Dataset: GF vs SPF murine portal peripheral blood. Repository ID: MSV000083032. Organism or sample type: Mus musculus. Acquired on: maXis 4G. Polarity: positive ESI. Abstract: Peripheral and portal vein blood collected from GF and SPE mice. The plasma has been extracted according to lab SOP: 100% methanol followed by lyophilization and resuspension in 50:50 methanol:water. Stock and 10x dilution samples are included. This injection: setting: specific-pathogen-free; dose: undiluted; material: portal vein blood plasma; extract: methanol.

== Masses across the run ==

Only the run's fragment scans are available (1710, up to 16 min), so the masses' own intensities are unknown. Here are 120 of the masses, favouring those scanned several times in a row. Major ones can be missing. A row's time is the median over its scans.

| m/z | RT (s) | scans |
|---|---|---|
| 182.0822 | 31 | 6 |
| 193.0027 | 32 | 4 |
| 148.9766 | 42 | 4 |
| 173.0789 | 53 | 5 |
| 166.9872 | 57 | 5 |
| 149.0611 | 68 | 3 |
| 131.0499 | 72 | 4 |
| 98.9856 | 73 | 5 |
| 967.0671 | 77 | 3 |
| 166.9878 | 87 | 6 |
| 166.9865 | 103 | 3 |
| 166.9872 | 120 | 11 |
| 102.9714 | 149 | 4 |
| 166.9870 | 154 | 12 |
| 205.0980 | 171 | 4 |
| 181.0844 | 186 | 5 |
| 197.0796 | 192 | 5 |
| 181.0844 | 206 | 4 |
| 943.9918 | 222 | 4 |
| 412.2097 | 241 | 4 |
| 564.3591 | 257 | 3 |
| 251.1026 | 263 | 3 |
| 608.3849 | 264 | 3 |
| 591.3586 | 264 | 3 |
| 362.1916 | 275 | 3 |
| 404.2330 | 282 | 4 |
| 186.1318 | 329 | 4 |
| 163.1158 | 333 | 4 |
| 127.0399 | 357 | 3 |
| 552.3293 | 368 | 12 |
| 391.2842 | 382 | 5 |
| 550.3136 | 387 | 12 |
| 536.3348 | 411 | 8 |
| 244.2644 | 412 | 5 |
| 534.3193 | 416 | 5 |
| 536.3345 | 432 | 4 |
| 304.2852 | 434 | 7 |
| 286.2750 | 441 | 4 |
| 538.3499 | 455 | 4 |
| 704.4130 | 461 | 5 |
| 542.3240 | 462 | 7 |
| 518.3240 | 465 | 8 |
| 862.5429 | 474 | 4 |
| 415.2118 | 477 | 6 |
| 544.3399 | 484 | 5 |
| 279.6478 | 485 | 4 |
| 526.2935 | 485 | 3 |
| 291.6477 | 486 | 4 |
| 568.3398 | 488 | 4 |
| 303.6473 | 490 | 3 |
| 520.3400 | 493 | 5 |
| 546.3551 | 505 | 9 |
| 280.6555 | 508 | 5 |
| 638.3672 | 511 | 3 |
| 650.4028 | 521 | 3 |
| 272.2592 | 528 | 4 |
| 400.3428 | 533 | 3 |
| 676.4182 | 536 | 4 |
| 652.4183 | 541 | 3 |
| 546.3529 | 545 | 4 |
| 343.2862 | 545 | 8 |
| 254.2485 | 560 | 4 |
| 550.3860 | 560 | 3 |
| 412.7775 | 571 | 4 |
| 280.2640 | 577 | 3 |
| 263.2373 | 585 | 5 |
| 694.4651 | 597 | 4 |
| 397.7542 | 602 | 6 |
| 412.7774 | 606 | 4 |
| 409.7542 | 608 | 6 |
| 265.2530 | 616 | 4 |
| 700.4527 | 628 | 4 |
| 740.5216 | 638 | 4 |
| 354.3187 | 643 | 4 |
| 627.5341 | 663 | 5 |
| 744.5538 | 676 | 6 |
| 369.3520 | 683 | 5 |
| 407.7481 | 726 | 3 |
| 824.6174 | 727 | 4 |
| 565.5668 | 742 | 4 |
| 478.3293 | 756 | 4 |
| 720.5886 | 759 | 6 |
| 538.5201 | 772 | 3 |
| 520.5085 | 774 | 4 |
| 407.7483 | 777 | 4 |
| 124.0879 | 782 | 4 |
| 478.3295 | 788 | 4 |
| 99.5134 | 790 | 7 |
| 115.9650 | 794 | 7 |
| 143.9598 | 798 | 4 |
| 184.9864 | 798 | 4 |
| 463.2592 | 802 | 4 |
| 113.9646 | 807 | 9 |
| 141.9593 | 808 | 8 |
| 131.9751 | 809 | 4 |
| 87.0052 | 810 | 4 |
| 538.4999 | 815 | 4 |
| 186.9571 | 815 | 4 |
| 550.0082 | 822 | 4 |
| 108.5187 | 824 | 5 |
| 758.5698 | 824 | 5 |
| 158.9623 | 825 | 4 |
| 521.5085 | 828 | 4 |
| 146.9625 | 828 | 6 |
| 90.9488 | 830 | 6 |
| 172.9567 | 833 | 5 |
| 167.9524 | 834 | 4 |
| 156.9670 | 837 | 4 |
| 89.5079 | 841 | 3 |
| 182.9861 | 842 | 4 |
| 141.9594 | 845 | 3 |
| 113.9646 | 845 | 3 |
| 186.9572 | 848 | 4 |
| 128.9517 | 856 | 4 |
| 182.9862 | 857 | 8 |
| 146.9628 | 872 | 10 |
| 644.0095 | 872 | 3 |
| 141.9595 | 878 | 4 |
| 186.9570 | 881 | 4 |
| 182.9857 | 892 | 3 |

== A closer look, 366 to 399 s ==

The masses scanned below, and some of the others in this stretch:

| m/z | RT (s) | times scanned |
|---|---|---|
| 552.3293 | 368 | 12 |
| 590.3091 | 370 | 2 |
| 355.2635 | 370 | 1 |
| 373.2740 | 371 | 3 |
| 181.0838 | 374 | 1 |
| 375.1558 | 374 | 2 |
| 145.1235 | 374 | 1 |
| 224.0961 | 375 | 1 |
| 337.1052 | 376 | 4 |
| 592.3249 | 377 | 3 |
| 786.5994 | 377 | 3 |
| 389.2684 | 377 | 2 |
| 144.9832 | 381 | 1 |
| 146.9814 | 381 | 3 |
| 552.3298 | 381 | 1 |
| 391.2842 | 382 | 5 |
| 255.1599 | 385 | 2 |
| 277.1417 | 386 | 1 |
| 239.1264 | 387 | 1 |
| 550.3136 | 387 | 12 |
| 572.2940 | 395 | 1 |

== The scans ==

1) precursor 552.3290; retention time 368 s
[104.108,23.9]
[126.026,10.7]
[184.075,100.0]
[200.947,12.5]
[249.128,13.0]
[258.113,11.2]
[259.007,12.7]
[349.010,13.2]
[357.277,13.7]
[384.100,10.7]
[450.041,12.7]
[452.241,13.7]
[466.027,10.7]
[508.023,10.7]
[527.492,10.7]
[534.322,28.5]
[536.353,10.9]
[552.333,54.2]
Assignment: Ion formula probably C26H51NO9P+.
Peak formulas, by exact mass: 104.108: C5H14NO+; 184.075: C5H15NO4P+; 534.322: C26H49NO8P+ (loss of H2O); 552.333: precursor

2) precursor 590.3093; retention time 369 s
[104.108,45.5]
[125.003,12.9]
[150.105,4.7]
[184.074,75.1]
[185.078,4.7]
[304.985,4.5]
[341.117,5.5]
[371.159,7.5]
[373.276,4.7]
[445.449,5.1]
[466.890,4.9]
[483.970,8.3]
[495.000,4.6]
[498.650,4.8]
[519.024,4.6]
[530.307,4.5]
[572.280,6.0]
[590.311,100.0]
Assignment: Ion formula probably C28H49NO10P+.
Structure candidates for C28H50NO11P [M+H-H2O]+, most likely first: 2-(prostaglandin G2)-glycero-3-phosphocholine, CCCCCC(C=CC1C2CC(OO2)C1CC=CCCCC(=O)OC(CO)COP(=O)([O-])OCC[N+](C)(C)C)OO, p=22%; something else, p=78%
Peak formulas, by exact mass: 104.108: C5H14NO+; 184.074: C5H15NO4P+; 341.117: C16H22O6P+; 373.276: C24H37O3+; 590.311: precursor

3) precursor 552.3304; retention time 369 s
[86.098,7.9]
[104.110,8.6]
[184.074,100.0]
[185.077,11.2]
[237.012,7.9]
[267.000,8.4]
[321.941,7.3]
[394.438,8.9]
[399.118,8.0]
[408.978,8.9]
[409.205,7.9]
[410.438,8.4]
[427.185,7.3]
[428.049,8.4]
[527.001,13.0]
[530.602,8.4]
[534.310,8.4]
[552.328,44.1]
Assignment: Ion formula probably C26H51NO9P+.
Peak formulas, by exact mass: 86.098: C5H12N+; 184.074: C5H15NO4P+; 552.328: precursor

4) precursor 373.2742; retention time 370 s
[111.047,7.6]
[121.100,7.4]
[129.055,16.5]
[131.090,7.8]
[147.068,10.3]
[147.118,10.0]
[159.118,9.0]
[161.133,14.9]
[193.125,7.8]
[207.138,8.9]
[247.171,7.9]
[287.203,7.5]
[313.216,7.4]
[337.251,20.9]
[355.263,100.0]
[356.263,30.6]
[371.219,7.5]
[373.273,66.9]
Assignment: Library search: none. Formula: undetermined. By mass alone: 161.133 C12H17+, 159.118 C12H15+, 147.118 C11H15+.

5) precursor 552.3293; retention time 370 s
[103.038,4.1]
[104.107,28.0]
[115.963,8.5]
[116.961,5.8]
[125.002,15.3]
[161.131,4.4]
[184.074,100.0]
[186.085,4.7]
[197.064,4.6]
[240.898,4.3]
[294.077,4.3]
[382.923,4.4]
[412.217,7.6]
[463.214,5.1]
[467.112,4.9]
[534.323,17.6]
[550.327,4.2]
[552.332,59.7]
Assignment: Composition C26H51NO9P+; not identified further.
Peak formulas, by exact mass: 104.107: C5H14NO+; 184.074: C5H15NO4P+; 534.323: C26H49NO8P+ (loss of H2O)

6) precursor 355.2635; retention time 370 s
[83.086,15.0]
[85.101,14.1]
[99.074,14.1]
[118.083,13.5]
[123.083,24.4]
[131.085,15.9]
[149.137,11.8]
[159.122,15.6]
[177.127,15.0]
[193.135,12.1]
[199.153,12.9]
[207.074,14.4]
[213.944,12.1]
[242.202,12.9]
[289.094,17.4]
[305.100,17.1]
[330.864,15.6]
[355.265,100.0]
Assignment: Ion formula probably C24H35O2+. A better scan would help confirm this. Some main peaks are unassigned, so the spectrum may be mixed.

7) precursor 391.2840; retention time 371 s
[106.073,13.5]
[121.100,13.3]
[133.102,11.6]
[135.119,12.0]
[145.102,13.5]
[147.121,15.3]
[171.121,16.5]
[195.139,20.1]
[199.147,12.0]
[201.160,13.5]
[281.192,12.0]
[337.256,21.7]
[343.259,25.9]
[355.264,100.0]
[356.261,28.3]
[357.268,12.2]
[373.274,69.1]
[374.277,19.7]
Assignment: Composition C24H39O4+; not identified further.

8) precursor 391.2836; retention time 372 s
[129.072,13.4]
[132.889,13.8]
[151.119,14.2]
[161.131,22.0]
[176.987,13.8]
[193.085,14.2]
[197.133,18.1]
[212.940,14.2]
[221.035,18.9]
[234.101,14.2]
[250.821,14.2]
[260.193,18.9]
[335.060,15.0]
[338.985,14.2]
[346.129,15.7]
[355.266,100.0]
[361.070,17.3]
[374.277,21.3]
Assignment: Composition C24H39O4+; not identified further. Some main peaks are unassigned, so the spectrum may be mixed.

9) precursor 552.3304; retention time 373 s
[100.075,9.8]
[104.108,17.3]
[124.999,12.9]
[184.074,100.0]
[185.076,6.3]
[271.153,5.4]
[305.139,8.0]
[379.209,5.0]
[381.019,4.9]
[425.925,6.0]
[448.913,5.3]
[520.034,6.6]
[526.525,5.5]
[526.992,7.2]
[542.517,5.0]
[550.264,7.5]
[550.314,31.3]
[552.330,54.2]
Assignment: Tentatively the lipid PC 18:1;O (C26H50NO9P, [M+H]+).
Peak formulas, by exact mass: 104.108: C5H14NO+; 184.074: C5H15NO4P+; 305.139: C10H26O8P+; 552.330: precursor

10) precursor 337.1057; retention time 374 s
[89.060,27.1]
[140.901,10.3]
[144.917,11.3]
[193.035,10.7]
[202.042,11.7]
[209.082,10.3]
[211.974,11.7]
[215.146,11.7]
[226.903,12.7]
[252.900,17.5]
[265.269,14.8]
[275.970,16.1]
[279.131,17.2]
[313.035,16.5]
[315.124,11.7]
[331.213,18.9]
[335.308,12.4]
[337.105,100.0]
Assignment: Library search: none. Formula: undetermined. By mass alone: 89.060 C4H9O2+. Commonly read as 89.060 (polyethylene glycol unit), though other structures fit.

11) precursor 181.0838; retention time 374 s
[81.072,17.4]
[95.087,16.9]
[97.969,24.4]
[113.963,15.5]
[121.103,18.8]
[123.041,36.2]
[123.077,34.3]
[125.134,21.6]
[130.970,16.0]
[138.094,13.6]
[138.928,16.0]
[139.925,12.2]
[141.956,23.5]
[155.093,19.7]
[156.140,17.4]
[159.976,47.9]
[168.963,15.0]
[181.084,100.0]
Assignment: Ion formula probably C8H14NaO3+. This spectrum alone may not be enough to confirm it. Some main peaks are unassigned, so the spectrum may be mixed.

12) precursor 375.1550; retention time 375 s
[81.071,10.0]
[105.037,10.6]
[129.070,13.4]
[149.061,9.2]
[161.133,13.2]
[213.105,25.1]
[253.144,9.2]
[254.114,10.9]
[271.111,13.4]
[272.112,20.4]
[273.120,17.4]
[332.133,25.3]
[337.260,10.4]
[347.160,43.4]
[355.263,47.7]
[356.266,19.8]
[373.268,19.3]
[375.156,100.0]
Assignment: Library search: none. Formula: undetermined. Mass differences fit C6H10O5 to 213.105. By mass alone: 161.133 C12H17+, 81.071 C6H9+.

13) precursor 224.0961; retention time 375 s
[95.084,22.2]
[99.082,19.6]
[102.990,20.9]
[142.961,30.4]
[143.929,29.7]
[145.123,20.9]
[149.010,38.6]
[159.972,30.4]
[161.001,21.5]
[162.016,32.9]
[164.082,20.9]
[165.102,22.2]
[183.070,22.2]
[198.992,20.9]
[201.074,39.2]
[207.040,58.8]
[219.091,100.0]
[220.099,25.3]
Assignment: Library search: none. Formula: undetermined. By mass alone: 99.082 C6H11O+.

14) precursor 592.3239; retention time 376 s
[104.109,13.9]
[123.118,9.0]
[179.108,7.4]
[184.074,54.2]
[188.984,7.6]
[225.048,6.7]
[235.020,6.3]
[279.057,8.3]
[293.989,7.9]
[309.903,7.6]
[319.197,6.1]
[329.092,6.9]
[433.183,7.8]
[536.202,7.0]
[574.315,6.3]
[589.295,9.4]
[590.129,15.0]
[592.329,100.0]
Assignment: Ion C28H51NO10P+, likely [M+H]+ of C28H50NO10P; structure open.

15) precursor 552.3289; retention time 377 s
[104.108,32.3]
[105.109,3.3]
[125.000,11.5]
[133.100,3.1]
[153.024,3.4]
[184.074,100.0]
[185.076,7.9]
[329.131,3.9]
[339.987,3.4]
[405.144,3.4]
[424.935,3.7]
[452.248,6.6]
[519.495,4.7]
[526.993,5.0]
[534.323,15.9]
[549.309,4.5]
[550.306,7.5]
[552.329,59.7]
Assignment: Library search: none. Formula: undetermined. Mass differences fit H2O to 534.323. By mass alone: 104.108 C5H14NO+. Commonly read as 104.108 (choline), though other structures fit.

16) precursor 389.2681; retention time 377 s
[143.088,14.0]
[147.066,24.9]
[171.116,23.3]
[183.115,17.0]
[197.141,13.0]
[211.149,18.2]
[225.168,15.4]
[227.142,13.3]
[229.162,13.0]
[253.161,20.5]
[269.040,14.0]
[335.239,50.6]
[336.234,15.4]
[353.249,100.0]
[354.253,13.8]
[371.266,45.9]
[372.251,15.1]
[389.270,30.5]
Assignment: Composition C24H37O4+; not identified further.

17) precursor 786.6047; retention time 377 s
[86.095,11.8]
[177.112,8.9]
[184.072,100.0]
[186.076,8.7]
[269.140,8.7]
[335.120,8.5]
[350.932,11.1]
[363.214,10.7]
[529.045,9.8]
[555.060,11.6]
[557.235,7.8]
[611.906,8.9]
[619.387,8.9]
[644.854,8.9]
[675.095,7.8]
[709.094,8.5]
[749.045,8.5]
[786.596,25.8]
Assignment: Ion formula probably C44H85NO8P+. A better scan would help confirm this.

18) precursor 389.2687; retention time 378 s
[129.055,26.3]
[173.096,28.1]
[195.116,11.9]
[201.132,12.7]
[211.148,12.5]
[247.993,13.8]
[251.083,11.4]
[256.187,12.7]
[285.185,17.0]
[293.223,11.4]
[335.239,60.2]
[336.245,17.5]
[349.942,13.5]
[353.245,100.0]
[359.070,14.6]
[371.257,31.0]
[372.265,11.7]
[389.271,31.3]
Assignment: Composition C24H37O4+; not identified further.

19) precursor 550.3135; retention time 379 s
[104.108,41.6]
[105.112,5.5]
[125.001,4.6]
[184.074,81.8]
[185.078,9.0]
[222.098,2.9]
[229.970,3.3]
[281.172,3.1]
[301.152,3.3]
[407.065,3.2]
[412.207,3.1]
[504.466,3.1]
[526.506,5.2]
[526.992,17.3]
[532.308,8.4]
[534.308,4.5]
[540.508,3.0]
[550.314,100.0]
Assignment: Composition C26H49NO9P+; not identified further. Class: Glycerophospholipids.
Peak formulas, by exact mass: 104.108: C5H14NO+; 125.001: C2H6O4P+; 184.074: C5H15NO4P+; 229.970: C3H5NO9P+; 532.308: C26H47NO8P+ (loss of H2O); 550.314: precursor

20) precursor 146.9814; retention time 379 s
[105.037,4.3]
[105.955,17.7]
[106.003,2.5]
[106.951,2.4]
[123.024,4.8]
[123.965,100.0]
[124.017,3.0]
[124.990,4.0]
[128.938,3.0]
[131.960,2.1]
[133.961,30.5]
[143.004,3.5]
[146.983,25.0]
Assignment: Reads as inorganic or metal-containing ion.

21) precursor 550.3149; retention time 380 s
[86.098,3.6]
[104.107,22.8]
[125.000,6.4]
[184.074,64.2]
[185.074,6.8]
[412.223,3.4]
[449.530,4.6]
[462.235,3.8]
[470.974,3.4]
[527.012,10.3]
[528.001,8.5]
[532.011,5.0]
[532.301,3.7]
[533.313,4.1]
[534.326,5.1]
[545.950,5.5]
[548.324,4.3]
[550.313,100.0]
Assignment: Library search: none. Tentative formulas, best first: C26H49NO9P+, score 0.59. The first would be C26H48NO9P as [M+H]+. Under C26H49NO9P+: peaks explained: 184.074 C5H15NO4P+, 125.000 C2H6O4P+, 104.107 C5H14NO+.

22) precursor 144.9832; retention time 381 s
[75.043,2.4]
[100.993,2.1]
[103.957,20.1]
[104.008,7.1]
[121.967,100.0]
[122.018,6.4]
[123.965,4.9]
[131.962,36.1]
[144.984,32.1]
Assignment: Reads as chromium adduct ion (CrC2H7NO3+).

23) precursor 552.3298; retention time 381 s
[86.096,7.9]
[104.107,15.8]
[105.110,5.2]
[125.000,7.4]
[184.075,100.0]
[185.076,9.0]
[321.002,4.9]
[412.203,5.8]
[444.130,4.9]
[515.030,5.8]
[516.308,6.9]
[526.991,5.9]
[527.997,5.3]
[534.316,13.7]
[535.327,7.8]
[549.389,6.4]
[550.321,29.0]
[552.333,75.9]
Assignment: Composition C26H51NO9P+; not identified further.
Peak formulas, by exact mass: 104.107: C5H14NO+; 184.075: C5H15NO4P+; 552.333: precursor

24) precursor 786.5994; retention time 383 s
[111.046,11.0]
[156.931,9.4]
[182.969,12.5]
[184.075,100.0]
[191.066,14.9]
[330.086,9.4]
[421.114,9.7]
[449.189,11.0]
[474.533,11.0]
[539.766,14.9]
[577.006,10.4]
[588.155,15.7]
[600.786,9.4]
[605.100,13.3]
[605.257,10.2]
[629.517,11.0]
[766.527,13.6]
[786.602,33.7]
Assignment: phosphatidylcholine; PC 36:2; C44H84NO8P; [M+H]+.
Peak formulas, by exact mass: 184.075: C5H15NO4P+; 786.602: precursor

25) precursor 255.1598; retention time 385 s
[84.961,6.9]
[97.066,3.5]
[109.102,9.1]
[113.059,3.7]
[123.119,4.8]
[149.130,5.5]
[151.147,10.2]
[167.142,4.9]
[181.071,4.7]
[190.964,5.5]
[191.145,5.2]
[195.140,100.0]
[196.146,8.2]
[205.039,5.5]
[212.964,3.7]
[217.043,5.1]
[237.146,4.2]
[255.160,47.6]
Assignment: Ion formula probably C14H23O4+.
Peak formulas, by exact mass: 109.102: C8H13+; 191.145: C13H19O+ (loss of CH2O2 + H2O); 195.140: C12H19O2+ (loss of C2H4O2)

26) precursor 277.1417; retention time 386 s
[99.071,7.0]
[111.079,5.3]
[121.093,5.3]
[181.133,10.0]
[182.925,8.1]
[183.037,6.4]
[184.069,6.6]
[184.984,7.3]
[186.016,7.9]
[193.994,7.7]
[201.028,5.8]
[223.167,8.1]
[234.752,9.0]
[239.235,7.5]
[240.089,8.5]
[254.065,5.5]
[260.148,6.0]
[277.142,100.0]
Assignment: Ion formula probably C14H22NaO4+. This ion alone may not settle the call.

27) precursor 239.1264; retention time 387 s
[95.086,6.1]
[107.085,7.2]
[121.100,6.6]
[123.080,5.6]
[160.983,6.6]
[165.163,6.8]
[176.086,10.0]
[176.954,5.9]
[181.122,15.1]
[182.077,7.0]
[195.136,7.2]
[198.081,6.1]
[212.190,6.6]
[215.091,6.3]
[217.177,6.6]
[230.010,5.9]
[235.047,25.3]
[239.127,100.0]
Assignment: Ion formula probably C11H20NaO4+. This ion alone may not settle the call.

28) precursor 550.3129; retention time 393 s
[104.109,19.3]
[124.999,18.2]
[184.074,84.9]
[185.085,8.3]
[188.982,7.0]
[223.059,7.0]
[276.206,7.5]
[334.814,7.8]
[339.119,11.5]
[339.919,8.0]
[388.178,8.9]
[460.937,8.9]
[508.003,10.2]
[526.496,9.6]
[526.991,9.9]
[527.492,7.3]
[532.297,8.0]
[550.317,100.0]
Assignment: Composition C26H49NO9P+; not identified further. A better scan would help confirm this.

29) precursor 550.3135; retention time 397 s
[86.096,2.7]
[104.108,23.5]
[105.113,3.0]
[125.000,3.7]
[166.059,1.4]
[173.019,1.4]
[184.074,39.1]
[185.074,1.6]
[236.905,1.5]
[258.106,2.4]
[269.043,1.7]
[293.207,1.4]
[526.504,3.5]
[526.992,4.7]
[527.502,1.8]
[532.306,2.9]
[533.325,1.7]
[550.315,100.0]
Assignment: Composition C26H49NO9P+; not identified further. Class: Glycerophospholipids.
Peak formulas, by exact mass: 86.096: C5H12N+; 104.108: C5H14NO+; 125.000: C2H6O4P+; 184.074: C5H15NO4P+; 269.043: C8H14O8P+; 532.306: C26H47NO8P+ (loss of H2O); 550.315: precursor

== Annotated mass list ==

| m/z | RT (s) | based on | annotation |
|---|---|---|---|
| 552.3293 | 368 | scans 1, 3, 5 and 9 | tentatively PC 18:1;O, C26H50NO9P [M+H]+ |
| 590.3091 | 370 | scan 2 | tentatively C28H49NO10P+ |
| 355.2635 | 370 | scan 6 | tentatively C24H35O2+ (the spectrum may be mixed) |
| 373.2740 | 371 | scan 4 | unknown |
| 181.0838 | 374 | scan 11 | tentatively C8H14NaO3+ (the spectrum may be mixed) |
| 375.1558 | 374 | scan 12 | unknown |
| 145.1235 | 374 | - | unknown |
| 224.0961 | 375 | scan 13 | unknown |
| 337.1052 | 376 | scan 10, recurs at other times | unknown (perhaps background, or a peak's tail) |
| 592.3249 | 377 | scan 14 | probably C28H50NO10P [M+H]+ |
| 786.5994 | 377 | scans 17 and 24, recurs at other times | PC 36:2, C44H84NO8P [M+H]+ (perhaps background, or a peak's tail) |
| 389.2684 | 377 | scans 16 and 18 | probably C24H37O4+ |
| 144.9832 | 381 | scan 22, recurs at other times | probably a chromium adduct ion (perhaps background, or a peak's tail) |
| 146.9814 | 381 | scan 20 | probably an inorganic or metal-containing ion |
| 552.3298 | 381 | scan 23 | C26H51NO9P+ |
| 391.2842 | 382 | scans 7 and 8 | probably C24H39O4+ |
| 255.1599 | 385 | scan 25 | tentatively C14H23O4+ |
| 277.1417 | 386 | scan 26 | tentatively C14H22NaO4+ |
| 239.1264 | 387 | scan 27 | tentatively C11H20NaO4+ |
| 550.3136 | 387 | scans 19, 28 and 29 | C26H49NO9P+ |
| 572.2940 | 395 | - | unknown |